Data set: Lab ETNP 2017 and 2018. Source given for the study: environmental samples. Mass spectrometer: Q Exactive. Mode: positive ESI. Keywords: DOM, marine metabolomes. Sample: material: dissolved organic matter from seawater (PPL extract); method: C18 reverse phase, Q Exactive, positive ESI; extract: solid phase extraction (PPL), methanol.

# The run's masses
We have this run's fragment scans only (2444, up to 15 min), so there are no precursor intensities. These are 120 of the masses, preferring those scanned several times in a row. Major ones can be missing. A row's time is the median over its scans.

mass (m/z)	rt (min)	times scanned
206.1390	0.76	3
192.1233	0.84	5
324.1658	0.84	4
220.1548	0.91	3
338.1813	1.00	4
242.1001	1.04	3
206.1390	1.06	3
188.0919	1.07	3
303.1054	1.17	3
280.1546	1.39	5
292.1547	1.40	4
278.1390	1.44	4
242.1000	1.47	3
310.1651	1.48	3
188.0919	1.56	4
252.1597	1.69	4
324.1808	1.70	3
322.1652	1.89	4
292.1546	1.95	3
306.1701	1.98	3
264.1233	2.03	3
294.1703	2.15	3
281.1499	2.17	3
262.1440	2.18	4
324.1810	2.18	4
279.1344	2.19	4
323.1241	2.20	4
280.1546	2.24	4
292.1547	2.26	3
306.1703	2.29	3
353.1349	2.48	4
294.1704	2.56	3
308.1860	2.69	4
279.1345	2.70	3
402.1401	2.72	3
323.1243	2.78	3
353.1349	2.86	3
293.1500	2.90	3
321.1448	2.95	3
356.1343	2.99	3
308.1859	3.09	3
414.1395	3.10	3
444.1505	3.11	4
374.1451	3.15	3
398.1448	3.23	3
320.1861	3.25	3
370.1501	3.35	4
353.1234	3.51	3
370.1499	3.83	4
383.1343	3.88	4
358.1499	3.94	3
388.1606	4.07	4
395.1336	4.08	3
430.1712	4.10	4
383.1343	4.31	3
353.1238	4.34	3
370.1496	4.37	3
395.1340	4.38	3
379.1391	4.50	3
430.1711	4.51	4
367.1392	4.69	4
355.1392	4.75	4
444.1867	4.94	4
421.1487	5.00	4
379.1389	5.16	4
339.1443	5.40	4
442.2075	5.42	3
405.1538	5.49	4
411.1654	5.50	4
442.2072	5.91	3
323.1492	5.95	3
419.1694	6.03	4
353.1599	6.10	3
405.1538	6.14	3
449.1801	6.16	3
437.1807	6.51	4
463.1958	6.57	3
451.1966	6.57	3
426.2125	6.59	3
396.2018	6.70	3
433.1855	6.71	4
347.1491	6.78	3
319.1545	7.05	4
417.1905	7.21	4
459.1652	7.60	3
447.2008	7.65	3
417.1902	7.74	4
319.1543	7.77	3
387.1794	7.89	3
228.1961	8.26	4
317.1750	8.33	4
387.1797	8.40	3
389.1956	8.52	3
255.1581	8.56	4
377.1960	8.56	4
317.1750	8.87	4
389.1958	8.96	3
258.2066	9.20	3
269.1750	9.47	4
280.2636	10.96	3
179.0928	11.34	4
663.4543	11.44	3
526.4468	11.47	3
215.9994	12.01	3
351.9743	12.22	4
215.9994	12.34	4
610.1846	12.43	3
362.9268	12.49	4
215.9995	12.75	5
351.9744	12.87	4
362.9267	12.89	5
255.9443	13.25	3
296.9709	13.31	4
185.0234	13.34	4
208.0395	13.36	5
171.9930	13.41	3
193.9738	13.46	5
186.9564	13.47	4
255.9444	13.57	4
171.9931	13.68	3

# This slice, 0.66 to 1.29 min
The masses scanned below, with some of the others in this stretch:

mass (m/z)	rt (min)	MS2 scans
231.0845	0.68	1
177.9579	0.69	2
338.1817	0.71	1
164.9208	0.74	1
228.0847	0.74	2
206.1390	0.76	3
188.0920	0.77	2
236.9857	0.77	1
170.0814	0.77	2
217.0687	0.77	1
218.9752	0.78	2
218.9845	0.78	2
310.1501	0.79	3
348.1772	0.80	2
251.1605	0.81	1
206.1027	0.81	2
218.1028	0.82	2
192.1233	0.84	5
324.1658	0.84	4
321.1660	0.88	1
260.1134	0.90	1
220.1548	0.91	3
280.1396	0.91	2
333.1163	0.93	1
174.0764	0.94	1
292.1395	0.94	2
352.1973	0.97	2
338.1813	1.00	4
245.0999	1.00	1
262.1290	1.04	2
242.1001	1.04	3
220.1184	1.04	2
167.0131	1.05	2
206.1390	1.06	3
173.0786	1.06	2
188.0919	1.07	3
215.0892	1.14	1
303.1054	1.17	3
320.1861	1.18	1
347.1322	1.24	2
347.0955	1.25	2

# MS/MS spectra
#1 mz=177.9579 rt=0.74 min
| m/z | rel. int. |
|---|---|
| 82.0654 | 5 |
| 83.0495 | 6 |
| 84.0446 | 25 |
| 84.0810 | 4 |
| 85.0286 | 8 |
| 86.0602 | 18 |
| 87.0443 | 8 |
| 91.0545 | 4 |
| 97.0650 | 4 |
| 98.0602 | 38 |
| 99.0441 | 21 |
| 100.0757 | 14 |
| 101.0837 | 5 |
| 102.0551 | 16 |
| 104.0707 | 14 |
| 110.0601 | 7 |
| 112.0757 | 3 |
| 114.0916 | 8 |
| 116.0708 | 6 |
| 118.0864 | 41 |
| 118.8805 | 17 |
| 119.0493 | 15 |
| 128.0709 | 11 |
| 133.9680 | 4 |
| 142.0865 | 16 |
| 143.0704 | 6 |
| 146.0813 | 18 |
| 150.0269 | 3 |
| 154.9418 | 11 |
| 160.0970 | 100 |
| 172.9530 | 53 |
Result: Unassigned.

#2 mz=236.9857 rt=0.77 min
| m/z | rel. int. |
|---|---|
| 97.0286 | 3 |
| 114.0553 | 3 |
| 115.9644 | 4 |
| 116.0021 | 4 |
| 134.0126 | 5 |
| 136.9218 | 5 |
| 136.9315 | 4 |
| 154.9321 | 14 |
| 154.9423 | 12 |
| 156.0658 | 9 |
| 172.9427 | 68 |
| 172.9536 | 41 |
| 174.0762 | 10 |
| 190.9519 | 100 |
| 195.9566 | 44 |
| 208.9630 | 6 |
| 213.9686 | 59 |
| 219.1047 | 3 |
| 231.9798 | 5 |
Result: Likely inorganic or metal-containing ion.

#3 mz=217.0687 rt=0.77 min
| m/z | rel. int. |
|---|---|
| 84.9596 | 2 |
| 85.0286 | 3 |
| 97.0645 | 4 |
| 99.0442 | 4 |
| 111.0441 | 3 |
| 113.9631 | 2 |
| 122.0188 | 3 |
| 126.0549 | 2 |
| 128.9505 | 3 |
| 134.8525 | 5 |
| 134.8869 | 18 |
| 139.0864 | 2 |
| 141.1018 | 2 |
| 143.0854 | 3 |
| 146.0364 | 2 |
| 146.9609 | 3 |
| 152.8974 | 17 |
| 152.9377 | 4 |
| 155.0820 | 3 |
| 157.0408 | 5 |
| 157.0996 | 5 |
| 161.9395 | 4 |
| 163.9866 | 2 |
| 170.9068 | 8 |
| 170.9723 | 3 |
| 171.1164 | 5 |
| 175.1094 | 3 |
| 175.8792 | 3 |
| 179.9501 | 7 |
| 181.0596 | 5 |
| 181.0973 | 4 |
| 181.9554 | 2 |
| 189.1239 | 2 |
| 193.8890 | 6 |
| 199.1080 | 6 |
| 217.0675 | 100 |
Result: Best ion formula, uncertain: C7H14NaO6+. A better scan would help confirm this.

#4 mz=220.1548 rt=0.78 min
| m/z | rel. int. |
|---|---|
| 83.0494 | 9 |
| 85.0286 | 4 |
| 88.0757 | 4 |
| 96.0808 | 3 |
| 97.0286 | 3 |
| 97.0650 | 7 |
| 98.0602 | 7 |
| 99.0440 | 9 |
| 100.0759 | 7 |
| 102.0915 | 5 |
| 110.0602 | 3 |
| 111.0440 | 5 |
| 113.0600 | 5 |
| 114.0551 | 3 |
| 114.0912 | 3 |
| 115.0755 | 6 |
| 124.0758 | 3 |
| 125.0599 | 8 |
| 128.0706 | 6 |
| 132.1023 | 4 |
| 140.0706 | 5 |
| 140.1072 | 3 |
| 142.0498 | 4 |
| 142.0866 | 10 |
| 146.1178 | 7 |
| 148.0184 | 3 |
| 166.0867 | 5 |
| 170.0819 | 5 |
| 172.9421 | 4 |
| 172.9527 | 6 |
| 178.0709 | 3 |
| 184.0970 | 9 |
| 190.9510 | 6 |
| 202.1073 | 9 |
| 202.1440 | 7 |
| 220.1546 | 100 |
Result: C10H22NO4+; most likely C10H21NO4 as [M+H]+. No structure assigned.
Peaks:
- m/z 83.0494 C5H7O+
- m/z 85.0286 C4H5O2+
- m/z 88.0757 C4H10NO+ loss of C6H12O3
- m/z 96.0808 C6H10N+
- m/z 97.0286 C5H5O2+
- m/z 97.0650 C6H9O+
- m/z 98.0602 C5H8NO+
- m/z 99.0440 C5H7O2+
- m/z 100.0759 C5H10NO+ loss of C5H12O3
- m/z 102.0915 C5H12NO+ loss of C5H10O3
- m/z 110.0602 C6H8NO+
- m/z 111.0440 C6H7O2+
- m/z 113.0600 C6H9O2+
- m/z 114.0551 C5H8NO2+
- m/z 114.0912 C6H12NO+ loss of C4H10O3
- m/z 115.0755 C6H11O2+ loss of C4H11NO2
- m/z 124.0758 C7H10NO+
- m/z 125.0599 C7H9O2+
- m/z 132.1023 C6H14NO2+ loss of C4H8O2
- m/z 140.0706 C7H10NO2+
- m/z 140.1072 C8H14NO+
- m/z 142.0866 C7H12NO2+
- m/z 146.1178 C7H16NO2+ loss of C3H6O2
- m/z 202.1440 C10H20NO3+ loss of H2O
- m/z 220.1546 C10H22NO4+ precursor

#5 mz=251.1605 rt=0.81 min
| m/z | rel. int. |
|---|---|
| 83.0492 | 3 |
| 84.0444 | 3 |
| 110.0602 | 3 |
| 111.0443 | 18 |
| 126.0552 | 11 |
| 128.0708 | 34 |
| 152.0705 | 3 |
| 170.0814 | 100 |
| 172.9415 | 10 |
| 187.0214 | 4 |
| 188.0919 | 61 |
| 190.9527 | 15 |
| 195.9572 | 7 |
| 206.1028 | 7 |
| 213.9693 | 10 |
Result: C10H23N2O5+; most likely C10H19NO5 as [M+NH4]+. No structure assigned.
Peaks:
- m/z 111.0443 C6H7O2+
- m/z 126.0552 C6H8NO2+
- m/z 128.0708 C6H10NO2+
- m/z 170.0814 C8H12NO3+
- m/z 188.0919 C8H14NO4+
- m/z 206.1028 C8H16NO5+ loss of C2H7N

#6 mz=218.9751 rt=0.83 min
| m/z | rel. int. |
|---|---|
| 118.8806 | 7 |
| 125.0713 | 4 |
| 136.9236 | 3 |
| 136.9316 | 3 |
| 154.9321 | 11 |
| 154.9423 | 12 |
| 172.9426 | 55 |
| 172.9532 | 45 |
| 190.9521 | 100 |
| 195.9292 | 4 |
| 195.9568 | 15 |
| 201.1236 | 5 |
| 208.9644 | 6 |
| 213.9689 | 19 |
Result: Likely inorganic or metal-containing ion.

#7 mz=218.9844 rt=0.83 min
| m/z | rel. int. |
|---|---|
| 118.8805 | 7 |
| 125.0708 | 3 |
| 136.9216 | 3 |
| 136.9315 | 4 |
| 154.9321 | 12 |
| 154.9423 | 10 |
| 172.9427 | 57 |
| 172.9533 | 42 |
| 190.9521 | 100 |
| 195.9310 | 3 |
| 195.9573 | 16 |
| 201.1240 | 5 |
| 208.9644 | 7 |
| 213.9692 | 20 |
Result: Likely inorganic or metal-containing ion.

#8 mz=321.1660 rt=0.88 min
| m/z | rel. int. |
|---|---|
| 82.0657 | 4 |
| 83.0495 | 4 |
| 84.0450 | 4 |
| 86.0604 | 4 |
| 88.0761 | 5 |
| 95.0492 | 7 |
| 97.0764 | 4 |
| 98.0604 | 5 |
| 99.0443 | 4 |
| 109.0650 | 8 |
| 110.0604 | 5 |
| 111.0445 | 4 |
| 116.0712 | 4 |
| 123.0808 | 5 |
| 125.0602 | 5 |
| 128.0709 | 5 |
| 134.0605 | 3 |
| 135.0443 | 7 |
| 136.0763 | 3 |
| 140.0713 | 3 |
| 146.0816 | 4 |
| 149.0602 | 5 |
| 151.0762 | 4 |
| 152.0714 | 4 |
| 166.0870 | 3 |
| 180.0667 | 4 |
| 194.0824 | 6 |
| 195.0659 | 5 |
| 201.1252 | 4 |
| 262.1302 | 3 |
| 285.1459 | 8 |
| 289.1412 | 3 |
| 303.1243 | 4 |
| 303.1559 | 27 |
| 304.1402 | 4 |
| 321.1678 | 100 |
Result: Best ion formula, uncertain: C13H25N2O7+.
Peaks:
- m/z 82.0657 C5H8N+
- m/z 83.0495 C5H7O+
- m/z 84.0450 C4H6NO+
- m/z 86.0604 C4H8NO+
- m/z 88.0761 C4H10NO+
- m/z 95.0492 C6H7O+
- m/z 97.0764 C5H9N2+
- m/z 98.0604 C5H8NO+
- m/z 99.0443 C5H7O2+
- m/z 109.0650 C7H9O+
- m/z 110.0604 C6H8NO+
- m/z 111.0445 C6H7O2+
- m/z 116.0712 C5H10NO2+
- m/z 123.0808 C8H11O+ loss of C5H14N2O6
- m/z 125.0602 C7H9O2+ loss of C6H16N2O5
- m/z 128.0709 C6H10NO2+ loss of C7H15NO5
- m/z 134.0605 C8H8NO+
- m/z 135.0443 C8H7O2+
- m/z 136.0763 C8H10NO+
- m/z 140.0713 C7H10NO2+ loss of C6H15NO5
- m/z 146.0816 C6H12NO3+ loss of C7H13NO4
- m/z 149.0602 C9H9O2+
- m/z 151.0762 C9H11O2+
- m/z 152.0714 C8H10NO2+
- m/z 166.0870 C9H12NO2+
- m/z 194.0824 C10H12NO3+
- m/z 195.0659 C10H11O4+
- m/z 303.1559 C13H23N2O6+ loss of H2O
- m/z 304.1402 C13H22NO7+ loss of NH3
- m/z 321.1678 C13H25N2O7+ precursor

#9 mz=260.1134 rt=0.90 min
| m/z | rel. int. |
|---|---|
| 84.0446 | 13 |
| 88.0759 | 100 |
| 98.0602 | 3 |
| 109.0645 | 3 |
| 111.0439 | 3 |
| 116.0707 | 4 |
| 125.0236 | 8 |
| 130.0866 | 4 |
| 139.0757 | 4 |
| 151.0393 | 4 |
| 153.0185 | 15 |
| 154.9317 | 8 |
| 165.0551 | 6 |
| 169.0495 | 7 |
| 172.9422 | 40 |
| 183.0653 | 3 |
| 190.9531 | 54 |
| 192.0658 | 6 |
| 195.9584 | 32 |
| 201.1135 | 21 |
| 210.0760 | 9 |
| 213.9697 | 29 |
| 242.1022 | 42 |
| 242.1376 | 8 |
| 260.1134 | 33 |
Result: Best ion formula, uncertain: C11H18NO6+. A better scan would help confirm this.

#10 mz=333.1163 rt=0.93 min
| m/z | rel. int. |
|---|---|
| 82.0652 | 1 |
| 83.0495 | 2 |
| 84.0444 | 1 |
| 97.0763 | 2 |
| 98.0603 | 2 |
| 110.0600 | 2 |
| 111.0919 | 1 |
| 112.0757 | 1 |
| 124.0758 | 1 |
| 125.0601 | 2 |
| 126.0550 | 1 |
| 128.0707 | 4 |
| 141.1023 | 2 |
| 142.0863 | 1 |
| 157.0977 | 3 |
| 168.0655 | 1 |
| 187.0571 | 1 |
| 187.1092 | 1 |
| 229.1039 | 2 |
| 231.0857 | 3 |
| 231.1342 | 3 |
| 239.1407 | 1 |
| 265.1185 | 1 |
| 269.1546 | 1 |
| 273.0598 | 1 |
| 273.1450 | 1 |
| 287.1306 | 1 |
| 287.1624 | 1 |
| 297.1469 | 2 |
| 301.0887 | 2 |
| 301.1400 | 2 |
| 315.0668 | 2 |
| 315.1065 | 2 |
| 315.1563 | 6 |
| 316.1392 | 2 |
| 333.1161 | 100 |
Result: Best ion formula, uncertain: C12H22NaO9+. A better scan would help confirm this.

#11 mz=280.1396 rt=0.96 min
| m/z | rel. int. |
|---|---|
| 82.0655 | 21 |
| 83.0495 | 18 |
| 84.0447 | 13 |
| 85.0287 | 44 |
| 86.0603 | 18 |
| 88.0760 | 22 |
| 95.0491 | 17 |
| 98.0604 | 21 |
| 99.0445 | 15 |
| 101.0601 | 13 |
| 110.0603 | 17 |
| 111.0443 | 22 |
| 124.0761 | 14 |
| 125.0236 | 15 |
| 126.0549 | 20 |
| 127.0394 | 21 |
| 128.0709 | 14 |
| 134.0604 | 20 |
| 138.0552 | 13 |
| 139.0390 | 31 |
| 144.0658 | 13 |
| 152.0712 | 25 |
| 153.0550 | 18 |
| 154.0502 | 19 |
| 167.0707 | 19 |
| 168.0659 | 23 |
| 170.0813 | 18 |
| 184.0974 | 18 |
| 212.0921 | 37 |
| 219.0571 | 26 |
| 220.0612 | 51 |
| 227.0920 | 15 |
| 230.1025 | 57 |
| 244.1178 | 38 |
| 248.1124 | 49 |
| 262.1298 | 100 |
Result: C11H22NO7+; most likely C11H21NO7 as [M+H]+. No structure assigned.
Peaks:
- m/z 82.0655 C5H8N+ loss of C6H14O7
- m/z 83.0495 C5H7O+ loss of C6H15NO6
- m/z 84.0447 C4H6NO+ loss of C7H16O6
- m/z 85.0287 C4H5O2+ loss of C7H17NO5
- m/z 86.0603 C4H8NO+ loss of C7H14O6
- m/z 88.0760 C4H10NO+ loss of C7H12O6
- m/z 95.0491 C6H7O+
- m/z 98.0604 C5H8NO+ loss of C6H14O6
- m/z 99.0445 C5H7O2+ loss of C6H15NO5
- m/z 101.0601 C5H9O2+ loss of C6H13NO5
- m/z 110.0603 C6H8NO+
- m/z 111.0443 C6H7O2+
- m/z 124.0761 C7H10NO+
- m/z 125.0236 C6H5O3+
- m/z 126.0549 C6H8NO2+
- m/z 127.0394 C6H7O3+
- m/z 128.0709 C6H10NO2+ loss of C5H12O5
- m/z 134.0604 C8H8NO+
- m/z 138.0552 C7H8NO2+
- m/z 139.0390 C7H7O3+
- m/z 144.0658 C6H10NO3+ loss of C5H12O4
- m/z 152.0712 C8H10NO2+
- m/z 153.0550 C8H9O3+
- m/z 154.0502 C7H8NO3+
- m/z 167.0707 C9H11O3+
- m/z 168.0659 C8H10NO3+
- m/z 170.0813 C8H12NO3+
- m/z 184.0974 C9H14NO3+
- m/z 212.0921 C10H14NO4+
- m/z 227.0920 C11H15O5+ loss of 2 H2O + NH3
- m/z 230.1025 C10H16NO5+
- m/z 244.1178 C11H18NO5+ loss of 2 H2O
- m/z 248.1124 C10H18NO6+ loss of CH4O
- m/z 262.1298 C11H20NO6+ loss of H2O

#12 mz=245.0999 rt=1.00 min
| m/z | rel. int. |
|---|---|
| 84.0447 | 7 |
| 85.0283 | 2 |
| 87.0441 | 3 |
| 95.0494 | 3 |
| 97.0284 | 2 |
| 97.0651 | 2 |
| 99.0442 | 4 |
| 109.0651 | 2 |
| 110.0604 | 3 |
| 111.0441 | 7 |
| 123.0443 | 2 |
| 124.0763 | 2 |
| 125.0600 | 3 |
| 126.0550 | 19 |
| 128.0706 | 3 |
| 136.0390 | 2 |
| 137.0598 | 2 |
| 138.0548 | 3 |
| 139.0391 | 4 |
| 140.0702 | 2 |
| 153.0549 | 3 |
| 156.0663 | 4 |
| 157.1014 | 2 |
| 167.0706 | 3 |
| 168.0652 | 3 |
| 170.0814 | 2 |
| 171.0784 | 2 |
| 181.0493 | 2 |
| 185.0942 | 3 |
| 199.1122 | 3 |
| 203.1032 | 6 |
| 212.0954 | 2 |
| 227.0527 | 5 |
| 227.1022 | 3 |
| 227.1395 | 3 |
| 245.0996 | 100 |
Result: Best ion formula, uncertain: C9H18NaO6+.

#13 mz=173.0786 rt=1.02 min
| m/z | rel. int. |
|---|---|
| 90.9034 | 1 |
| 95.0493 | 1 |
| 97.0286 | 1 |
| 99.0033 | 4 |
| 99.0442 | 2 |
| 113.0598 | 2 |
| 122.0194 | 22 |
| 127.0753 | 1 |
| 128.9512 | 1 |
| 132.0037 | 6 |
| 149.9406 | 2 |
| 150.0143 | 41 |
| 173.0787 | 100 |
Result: Best ion formula, uncertain: C6H14NaO4+.

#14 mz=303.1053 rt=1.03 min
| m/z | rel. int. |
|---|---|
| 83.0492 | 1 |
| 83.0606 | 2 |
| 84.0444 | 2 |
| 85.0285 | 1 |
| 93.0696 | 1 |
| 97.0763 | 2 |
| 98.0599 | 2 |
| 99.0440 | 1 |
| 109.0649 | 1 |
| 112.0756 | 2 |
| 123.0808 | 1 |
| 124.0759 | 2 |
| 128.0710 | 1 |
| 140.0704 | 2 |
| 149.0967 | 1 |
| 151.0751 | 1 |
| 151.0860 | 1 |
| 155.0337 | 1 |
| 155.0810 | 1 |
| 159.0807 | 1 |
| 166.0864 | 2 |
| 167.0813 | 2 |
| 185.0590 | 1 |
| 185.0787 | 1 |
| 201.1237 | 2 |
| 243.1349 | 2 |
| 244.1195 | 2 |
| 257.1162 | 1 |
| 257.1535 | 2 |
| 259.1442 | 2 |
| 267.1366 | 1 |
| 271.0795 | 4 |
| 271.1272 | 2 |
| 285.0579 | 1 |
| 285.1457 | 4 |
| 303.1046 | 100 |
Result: Best ion formula, uncertain: C11H20NaO8+. Another ion of the same compound would help confirm this.

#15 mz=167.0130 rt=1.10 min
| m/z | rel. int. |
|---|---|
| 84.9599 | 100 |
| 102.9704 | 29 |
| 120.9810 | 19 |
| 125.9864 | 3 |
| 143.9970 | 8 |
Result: Likely inorganic or metal-containing ion.

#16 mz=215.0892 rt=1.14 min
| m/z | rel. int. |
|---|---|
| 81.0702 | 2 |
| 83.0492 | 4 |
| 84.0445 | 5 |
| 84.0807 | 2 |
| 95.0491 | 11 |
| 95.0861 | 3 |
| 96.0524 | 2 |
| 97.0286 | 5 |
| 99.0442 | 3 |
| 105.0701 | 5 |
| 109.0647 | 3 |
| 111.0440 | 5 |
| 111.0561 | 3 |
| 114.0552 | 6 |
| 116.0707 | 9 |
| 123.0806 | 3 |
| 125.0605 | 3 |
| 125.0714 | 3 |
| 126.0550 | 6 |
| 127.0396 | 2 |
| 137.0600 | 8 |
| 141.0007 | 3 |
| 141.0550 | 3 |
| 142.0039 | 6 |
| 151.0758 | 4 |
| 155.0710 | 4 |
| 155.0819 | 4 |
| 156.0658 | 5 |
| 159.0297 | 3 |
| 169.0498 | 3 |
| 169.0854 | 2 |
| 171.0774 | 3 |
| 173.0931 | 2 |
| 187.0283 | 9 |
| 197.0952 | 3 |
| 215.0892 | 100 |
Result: Low-mass fragments fit 169.0498 C8H9O4+, 156.0658 C7H10NO3+, 155.0819 C7H11N2O2+, 141.0550 C7H9O3+, 125.0714 C6H9N2O+, 105.0701 C8H9+, 84.0807 C5H10N+, 84.0445 C4H6NO+. Possible markers: 84.0807 (lysine or pipecolate immonium), 84.0445 (glutamate or glutamine fragment).

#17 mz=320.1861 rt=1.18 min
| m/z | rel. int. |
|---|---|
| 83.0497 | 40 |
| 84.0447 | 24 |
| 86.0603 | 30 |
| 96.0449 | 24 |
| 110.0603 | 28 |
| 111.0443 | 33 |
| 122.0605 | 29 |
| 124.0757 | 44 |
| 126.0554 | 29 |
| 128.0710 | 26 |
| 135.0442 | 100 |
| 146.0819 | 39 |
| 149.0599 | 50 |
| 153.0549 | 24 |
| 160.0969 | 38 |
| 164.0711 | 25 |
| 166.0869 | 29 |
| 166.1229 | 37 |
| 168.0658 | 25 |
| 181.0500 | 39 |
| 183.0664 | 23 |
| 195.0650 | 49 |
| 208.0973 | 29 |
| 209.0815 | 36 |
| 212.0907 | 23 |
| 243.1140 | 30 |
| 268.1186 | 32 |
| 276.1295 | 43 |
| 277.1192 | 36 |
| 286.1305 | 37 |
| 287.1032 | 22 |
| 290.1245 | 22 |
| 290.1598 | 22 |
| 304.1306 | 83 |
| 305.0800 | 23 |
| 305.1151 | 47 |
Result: C18H26NO4+; most likely C18H25NO4 as [M+H]+. No structure assigned.
Peaks:
- m/z 83.0497 C5H7O+
- m/z 84.0447 C4H6NO+
- m/z 86.0603 C4H8NO+
- m/z 96.0449 C5H6NO+
- m/z 110.0603 C6H8NO+
- m/z 111.0443 C6H7O2+
- m/z 122.0605 C7H8NO+ loss of C11H18O3
- m/z 124.0757 C7H10NO+ loss of C11H16O3
- m/z 126.0554 C6H8NO2+ loss of C12H18O2
- m/z 128.0710 C6H10NO2+ loss of C12H16O2
- m/z 135.0442 C8H7O2+ loss of C10H19NO2
- m/z 146.0819 C6H12NO3+ loss of C12H14O
- m/z 149.0599 C9H9O2+ loss of C9H17NO2
- m/z 153.0549 C8H9O3+ loss of C10H17NO
- m/z 160.0969 C7H14NO3+ loss of C11H12O
- m/z 164.0711 C9H10NO2+ loss of C9H16O2
- m/z 166.0869 C9H12NO2+ loss of C9H14O2
- m/z 166.1229 C10H16NO+ loss of C8H10O3
- m/z 168.0658 C8H10NO3+ loss of C10H16O
- m/z 181.0500 C9H9O4+ loss of C9H17N
- m/z 183.0664 C9H11O4+ loss of C9H15N
- m/z 195.0650 C10H11O4+ loss of C8H15N
- m/z 208.0973 C11H14NO3+ loss of C7H12O
- m/z 209.0815 C11H13O4+ loss of C7H13N

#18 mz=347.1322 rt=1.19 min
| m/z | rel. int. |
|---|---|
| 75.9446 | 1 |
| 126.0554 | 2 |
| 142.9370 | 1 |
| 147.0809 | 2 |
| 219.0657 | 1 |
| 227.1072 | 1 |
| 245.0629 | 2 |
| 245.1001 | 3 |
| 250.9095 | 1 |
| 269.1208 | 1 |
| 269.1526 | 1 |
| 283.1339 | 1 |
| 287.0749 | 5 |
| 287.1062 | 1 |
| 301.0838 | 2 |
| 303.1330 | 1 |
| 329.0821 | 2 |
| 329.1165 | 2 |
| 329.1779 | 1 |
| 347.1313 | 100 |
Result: Best ion formula, uncertain: C13H24NaO9+. A better scan would help confirm this.

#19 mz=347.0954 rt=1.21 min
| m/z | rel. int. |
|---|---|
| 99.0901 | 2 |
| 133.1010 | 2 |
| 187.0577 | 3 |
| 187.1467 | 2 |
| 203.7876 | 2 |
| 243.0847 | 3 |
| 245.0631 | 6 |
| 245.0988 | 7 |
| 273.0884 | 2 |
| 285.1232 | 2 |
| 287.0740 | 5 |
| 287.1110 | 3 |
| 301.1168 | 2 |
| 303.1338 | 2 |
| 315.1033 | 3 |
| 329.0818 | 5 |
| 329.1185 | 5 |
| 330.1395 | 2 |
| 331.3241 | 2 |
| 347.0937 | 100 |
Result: Best ion formula, uncertain: C12H20NaO10+.

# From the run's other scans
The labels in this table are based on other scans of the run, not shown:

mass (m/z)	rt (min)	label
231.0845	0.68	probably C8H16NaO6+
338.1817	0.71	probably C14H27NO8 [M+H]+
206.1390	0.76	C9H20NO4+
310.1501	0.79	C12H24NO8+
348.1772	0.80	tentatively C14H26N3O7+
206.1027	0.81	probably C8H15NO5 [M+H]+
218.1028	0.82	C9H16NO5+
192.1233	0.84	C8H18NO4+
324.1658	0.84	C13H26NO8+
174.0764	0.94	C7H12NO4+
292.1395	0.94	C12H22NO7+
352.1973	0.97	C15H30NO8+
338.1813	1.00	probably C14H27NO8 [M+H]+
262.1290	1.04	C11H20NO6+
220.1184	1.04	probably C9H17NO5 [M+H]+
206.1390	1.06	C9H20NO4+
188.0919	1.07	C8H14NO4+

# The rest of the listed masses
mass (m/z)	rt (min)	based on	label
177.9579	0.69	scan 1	unknown
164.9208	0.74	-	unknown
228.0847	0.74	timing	probably [M+Na]+ of the molecule that gives 206.1027 (C8H15NO5)
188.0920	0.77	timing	probably [M+H-H2O]+ of the molecule that gives 206.1027 (C8H15NO5)
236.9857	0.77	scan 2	probably an inorganic or metal-containing ion
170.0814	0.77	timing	probably [M+H-2H2O]+ of the molecule that gives 206.1027 (C8H15NO5)
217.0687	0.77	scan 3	tentatively C7H14NaO6+
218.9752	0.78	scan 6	probably an inorganic or metal-containing ion
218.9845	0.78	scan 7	probably an inorganic or metal-containing ion
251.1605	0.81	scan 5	probably C10H19NO5 [M+NH4]+
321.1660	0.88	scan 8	tentatively C13H25N2O7+
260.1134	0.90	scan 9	tentatively C11H18NO6+
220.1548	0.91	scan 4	probably C10H21NO4 [M+H]+
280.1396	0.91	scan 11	probably C11H21NO7 [M+H]+
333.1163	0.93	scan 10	tentatively C12H22NaO9+
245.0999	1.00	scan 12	tentatively C9H18NaO6+
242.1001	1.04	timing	probably [M+Na]+ of the molecule that gives 220.1184 (C9H17NO5)
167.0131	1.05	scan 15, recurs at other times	probably an inorganic or metal-containing ion (perhaps background, or a peak's tail)
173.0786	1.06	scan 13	tentatively C6H14NaO4+
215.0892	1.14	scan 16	unknown
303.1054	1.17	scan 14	tentatively C11H20NaO8+
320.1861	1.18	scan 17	probably C18H25NO4 [M+H]+
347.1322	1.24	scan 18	tentatively C13H24NaO9+
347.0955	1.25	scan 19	tentatively C12H20NaO10+

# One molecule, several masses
- At 0.81 min, 4 masses probably come from one molecule, C8H15NO5: 206.1027 [M+H]+, 228.0847 [M+Na]+, 188.0920 [M+H-H2O]+ and 170.0814 [M+H-2H2O]+.
- At 1.04 min, 2 masses probably come from one molecule, C9H17NO5: 220.1184 [M+H]+ and 242.1001 [M+Na]+.